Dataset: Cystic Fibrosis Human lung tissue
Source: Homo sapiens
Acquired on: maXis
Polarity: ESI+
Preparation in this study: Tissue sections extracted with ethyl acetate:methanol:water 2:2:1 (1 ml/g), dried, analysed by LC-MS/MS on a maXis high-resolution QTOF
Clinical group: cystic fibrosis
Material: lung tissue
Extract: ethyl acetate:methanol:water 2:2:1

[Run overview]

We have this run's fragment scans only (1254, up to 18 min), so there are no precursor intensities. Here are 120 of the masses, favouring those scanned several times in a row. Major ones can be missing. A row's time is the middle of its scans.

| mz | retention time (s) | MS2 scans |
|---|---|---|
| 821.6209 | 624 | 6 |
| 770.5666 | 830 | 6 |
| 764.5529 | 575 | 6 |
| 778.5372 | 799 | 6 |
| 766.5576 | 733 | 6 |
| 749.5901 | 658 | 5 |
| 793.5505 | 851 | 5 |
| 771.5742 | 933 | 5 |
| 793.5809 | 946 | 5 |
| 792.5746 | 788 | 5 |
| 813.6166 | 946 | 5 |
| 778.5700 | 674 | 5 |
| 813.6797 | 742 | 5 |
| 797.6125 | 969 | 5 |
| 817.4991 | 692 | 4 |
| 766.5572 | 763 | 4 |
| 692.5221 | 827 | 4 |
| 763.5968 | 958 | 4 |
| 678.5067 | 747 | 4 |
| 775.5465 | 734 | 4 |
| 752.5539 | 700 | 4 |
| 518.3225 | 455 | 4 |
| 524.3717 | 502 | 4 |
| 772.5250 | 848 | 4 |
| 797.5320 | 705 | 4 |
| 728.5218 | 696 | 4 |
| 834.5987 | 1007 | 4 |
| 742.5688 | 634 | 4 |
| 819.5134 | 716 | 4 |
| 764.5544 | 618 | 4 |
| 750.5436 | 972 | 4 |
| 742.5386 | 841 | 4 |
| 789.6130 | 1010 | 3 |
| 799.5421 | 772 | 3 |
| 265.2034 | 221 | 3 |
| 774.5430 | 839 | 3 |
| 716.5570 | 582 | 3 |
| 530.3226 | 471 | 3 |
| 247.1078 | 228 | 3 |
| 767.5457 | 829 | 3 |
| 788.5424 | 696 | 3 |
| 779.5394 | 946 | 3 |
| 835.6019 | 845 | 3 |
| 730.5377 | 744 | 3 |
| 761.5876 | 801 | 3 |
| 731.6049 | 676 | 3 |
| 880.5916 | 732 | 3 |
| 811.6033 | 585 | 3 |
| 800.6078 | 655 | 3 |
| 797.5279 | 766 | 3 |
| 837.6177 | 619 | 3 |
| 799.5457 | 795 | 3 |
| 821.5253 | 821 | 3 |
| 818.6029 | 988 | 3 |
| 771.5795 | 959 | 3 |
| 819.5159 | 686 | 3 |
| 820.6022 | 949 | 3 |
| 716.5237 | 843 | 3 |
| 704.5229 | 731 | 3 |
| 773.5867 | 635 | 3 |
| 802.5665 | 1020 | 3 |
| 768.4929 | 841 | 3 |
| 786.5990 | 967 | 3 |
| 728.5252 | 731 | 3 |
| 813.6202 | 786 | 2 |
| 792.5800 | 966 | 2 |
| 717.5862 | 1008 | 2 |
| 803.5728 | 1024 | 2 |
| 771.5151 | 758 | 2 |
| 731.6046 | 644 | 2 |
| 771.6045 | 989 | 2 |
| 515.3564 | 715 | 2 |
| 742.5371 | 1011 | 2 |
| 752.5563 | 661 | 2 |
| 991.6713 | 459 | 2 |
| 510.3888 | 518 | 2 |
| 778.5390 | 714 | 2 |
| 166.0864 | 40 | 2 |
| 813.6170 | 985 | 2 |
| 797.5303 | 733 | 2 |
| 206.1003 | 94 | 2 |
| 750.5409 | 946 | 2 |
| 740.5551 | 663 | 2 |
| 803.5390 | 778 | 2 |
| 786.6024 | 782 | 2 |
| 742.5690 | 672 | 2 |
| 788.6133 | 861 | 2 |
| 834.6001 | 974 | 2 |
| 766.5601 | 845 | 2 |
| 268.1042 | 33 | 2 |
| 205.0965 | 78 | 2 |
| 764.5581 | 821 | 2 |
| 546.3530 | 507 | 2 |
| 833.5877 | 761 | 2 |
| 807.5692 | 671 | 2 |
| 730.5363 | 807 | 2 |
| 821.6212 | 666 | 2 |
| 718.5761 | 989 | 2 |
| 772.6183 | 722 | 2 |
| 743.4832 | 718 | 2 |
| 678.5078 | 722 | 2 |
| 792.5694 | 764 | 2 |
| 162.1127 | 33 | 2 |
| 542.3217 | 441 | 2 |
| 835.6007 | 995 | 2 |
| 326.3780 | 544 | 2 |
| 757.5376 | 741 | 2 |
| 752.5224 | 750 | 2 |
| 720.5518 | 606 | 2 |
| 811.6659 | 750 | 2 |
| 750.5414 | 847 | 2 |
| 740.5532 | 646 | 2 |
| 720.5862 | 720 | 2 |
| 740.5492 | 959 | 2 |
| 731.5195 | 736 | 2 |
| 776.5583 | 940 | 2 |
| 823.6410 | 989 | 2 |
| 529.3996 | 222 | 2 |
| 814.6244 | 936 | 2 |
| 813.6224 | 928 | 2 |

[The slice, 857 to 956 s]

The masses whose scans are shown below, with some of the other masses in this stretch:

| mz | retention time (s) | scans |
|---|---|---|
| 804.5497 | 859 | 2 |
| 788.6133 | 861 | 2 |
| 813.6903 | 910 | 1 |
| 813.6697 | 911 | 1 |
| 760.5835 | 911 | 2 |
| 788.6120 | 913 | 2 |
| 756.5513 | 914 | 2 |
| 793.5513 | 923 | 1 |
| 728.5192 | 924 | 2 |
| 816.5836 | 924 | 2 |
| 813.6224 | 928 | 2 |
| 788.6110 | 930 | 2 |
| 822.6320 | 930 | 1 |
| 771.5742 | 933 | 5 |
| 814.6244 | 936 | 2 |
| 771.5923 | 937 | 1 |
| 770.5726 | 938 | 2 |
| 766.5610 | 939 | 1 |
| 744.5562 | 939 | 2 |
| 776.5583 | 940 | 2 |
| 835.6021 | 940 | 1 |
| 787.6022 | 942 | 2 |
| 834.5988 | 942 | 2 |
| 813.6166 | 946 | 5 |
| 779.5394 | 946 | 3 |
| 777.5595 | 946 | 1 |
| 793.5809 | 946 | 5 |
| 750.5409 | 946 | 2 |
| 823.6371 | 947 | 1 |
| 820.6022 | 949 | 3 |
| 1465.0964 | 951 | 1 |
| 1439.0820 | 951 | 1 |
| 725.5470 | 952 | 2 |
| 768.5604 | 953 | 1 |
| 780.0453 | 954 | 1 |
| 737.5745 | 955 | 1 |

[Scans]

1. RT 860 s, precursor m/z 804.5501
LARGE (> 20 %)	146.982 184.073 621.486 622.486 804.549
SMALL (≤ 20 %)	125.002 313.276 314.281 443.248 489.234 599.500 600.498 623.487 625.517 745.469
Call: Composition C44H80NNaO8P+; not identified further. (p = 0.98). Class: Glycerophospholipids.
Fragment ions:
  804.549 precursor
  745.469 C41H71NaO8P+
  489.234 C25H39NaO6P+

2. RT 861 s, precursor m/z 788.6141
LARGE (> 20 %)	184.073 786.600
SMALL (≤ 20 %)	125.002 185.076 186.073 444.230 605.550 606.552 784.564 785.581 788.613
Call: Lipid: PC 36:1 (C44H86NO8P, [M+H]+).
Fragment ions:
  788.613 precursor
  605.550 C39H73O4+

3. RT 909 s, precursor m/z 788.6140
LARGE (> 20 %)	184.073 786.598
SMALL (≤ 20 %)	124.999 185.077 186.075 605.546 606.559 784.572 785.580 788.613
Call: Level 3: PC 36:1 | C44H86NO8P | [M+H]+. Only the total of carbons and double bonds is known.

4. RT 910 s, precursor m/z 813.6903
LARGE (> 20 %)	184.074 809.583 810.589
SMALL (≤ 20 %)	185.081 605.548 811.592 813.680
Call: Likely formula C47H93N2O6P ([M+H]+, ion C47H94N2O6P+). (p = 0.93) Class: Sphingolipids.

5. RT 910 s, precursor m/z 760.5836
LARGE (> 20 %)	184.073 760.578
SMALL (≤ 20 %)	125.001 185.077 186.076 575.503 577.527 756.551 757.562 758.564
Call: [M+H]+ of PC 34:1, C42H82NO8P (rule-based lipid annotation).

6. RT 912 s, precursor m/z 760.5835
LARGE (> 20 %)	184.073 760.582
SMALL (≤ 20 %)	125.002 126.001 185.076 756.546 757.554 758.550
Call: phosphatidylcholine; PC 34:1; C42H82NO8P; [M+H]+.

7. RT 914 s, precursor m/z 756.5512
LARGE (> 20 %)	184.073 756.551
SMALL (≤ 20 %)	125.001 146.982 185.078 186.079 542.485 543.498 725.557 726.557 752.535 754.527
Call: Likely formula C42H78NO8P ([M+H]+, ion C42H79NO8P+). (p = 0.95) Class: Glycerophospholipids.

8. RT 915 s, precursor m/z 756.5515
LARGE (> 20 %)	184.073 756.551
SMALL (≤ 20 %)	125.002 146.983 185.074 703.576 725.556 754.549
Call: Likely formula C42H78NO8P ([M+H]+, ion C42H79NO8P+). (p = 0.96) Class: Glycerophospholipids.

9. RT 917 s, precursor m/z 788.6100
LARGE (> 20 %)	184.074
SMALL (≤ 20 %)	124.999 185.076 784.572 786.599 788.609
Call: Likely formula C44H86NO8P ([M+H]+, ion C44H87NO8P+). (p = 0.96) Class: Glycerophospholipids.

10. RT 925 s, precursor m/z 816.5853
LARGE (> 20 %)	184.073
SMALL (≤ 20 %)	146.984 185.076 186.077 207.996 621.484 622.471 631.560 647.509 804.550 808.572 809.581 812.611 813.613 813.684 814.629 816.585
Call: Tentative composition C46H84NNaO7P+. Another ion of the same compound would help confirm this. (p = 0.51)

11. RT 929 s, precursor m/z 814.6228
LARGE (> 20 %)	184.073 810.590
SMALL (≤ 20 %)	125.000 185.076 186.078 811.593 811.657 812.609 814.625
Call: Likely formula C46H88NO8P ([M+H]+, ion C46H89NO8P+). (p = 0.80) Class: Glycerophospholipids. This scan alone may not settle the call.

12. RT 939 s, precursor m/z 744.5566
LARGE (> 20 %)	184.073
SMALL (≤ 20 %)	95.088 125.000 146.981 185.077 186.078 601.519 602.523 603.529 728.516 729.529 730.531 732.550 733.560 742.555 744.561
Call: Likely formula C41H78NO8P ([M+H]+, ion C41H79NO8P+). (p = 0.91). Class: Glycerophospholipids. This scan alone may not settle the call.
Fragment ions:
  728.516 C40H75NO8P+
  601.519 C39H69O4+

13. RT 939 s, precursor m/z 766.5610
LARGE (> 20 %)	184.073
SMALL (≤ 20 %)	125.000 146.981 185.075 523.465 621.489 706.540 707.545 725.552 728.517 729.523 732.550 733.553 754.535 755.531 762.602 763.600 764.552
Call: A weak lead: PC 32:0;O2, C40H80NO10P, [M+H]+. (p = 0.53).
Fragment ions:
  706.540 C38H77NO8P+

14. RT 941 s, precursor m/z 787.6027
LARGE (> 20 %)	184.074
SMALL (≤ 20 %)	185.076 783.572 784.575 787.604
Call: Tentative composition C44H85NO8P+. (p = 0.86) Class: Glycerophospholipids. The selected precursor is its M+1 isotope peak.

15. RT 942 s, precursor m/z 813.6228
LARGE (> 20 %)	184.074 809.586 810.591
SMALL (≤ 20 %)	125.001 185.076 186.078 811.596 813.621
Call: A weak lead: PC 38:3, C46H86NO8P, [M+H]+. The selected precursor is its M+1 isotope peak. (p = 0.66)

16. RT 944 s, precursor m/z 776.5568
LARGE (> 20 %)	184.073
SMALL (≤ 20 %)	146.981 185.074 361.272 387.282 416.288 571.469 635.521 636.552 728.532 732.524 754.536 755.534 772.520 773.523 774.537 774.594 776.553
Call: Tentative composition C45H79NO7P+.
Fragment ions:
  776.553 precursor
  732.524 C43H75NO6P+
  728.532 C44H75NO5P+
  416.288 C22H43NO4P+
  361.272 C23H37O3+

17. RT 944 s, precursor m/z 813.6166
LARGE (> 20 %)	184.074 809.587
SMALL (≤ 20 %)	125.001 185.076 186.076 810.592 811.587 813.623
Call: A weak lead: PC 38:3, C46H86NO8P, [M+H]+. The selected precursor is its M+1 isotope peak. (p = 0.64)

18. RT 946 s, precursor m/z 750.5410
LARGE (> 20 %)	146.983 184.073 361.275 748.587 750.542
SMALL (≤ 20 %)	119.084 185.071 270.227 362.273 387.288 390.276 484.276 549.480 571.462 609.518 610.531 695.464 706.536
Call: Tentative composition C43H77NO7P+. (p = 0.76). Class: Glycerophospholipids.
Fragment ions:
  750.542 precursor
  610.531 C37H73NO3P+
  387.288 C25H39O3+
  361.275 C23H37O3+
  119.084 C9H11+

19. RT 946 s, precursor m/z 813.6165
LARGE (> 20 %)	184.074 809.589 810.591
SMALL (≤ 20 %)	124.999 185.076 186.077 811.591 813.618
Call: A weak lead: PC 38:3, C46H86NO8P, [M+H]+. The selected precursor is its M+1 isotope peak. (p = 0.61)

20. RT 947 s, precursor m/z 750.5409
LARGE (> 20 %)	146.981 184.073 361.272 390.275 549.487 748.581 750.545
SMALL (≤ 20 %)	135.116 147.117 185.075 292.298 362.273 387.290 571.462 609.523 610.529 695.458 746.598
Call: Tentative composition C43H77NO7P+. (p = 0.90). Class: Glycerophospholipids. This scan alone may not settle the call.
Fragment ions:
  750.545 precursor
  610.529 C37H73NO3P+
  549.487 C35H65O4+
  387.290 C25H39O3+
  361.272 C23H37O3+
  292.298 C20H38N+
  147.117 C11H15+
  135.116 C10H15+

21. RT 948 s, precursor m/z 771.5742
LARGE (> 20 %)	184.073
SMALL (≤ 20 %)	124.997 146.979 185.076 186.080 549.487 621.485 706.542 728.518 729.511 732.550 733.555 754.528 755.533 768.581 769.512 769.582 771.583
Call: Tentative composition C43H81NO8P+.

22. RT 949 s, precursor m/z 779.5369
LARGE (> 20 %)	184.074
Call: Probably PC 36:6, C44H76NO8P, as [M+H]+. The selected precursor is its M+1 isotope peak. (p = 0.74)

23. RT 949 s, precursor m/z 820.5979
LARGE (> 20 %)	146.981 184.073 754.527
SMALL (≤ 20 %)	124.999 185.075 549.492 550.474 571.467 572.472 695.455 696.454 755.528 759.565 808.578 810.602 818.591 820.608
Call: Tentative composition C44H87NO10P+. This scan alone may not settle the call. (p = 0.68).
Fragment ions:
  820.608 precursor
  549.492 C35H65O4+

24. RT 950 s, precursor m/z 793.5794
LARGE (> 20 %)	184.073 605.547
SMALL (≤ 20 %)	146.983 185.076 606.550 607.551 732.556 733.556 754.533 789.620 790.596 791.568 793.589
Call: Tentative composition C42H83NO10P+. The selected precursor is its M+1 isotope peak. (p = 0.53)

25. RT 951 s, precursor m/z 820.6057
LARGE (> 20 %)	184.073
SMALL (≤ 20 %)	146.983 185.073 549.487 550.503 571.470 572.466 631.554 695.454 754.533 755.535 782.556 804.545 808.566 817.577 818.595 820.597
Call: Tentative composition C44H87NO10P+. (p = 0.74). Class: Glycerophospholipids. This scan alone may not settle the call.
Fragment ions:
  820.597 precursor
  754.533 C42H77NO8P+
  549.487 C35H65O4+

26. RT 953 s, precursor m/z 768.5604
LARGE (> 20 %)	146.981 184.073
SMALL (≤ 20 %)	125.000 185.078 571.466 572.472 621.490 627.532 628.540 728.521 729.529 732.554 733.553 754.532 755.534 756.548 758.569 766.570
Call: Tentative composition C43H79NO8P+.
Fragment ions:
  754.532 C42H77NO8P+
  728.521 C40H75NO8P+
  627.532 C41H71O4+

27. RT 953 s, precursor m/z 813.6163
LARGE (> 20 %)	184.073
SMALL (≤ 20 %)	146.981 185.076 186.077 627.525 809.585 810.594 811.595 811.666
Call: Tentative composition C45H86N2O8P+. This scan alone may not settle the call. (p = 0.53)

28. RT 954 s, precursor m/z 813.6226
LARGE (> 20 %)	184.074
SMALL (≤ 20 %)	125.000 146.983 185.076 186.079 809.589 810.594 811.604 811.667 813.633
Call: Probably PC 38:3, C46H86NO8P, as [M+H]+. The selected precursor is its M+1 isotope peak. (p = 0.87)

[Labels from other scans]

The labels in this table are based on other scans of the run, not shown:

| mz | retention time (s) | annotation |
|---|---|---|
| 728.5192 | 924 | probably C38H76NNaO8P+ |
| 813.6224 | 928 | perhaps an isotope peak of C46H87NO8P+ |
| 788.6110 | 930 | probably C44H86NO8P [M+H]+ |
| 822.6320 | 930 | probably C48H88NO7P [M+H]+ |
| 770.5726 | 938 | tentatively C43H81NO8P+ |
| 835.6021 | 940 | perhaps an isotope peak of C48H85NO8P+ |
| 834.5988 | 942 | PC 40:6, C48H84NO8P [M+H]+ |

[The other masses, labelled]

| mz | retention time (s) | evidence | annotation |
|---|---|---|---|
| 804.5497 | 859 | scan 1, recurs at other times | C44H80NNaO8P+ (perhaps background, or a peak's tail) |
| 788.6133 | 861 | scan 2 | PC 36:1, C44H86NO8P [M+H]+ |
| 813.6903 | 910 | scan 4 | probably C47H93N2O6P [M+H]+ |
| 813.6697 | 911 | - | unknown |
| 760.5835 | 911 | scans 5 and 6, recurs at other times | PC 34:1, C42H82NO8P [M+H]+ (perhaps background, or a peak's tail) |
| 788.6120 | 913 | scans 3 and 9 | PC 36:1, C44H86NO8P [M+H]+ |
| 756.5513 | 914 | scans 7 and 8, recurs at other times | probably C42H78NO8P [M+H]+ (perhaps background, or a peak's tail) |
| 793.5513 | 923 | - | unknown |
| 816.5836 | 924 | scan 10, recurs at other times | tentatively C46H84NNaO7P+ (perhaps background, or a peak's tail) |
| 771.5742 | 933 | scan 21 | perhaps an isotope peak of C43H81NO8P+ |
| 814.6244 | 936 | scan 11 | probably C46H88NO8P [M+H]+ |
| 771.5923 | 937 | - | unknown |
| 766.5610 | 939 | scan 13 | tentatively PC 32:0;O2, C40H80NO10P [M+H]+ |
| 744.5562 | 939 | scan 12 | probably C41H78NO8P [M+H]+ |
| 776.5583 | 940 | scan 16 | tentatively C45H79NO7P+ |
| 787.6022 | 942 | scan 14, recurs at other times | perhaps an isotope peak of C44H85NO8P+ (perhaps background, or a peak's tail) |
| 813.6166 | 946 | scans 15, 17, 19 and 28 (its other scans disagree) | perhaps an isotope peak of C46H87NO8P+ |
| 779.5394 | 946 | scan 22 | perhaps an isotope peak of C44H77NO8P+ |
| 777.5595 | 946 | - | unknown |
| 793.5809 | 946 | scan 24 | perhaps an isotope peak of C42H83NO10P+ |
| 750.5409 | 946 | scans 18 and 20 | tentatively C43H77NO7P+ |
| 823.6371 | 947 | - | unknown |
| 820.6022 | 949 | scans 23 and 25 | tentatively C44H87NO10P+ |
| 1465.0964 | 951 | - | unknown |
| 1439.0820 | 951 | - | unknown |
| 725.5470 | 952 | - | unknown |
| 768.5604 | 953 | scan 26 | tentatively C43H79NO8P+ |
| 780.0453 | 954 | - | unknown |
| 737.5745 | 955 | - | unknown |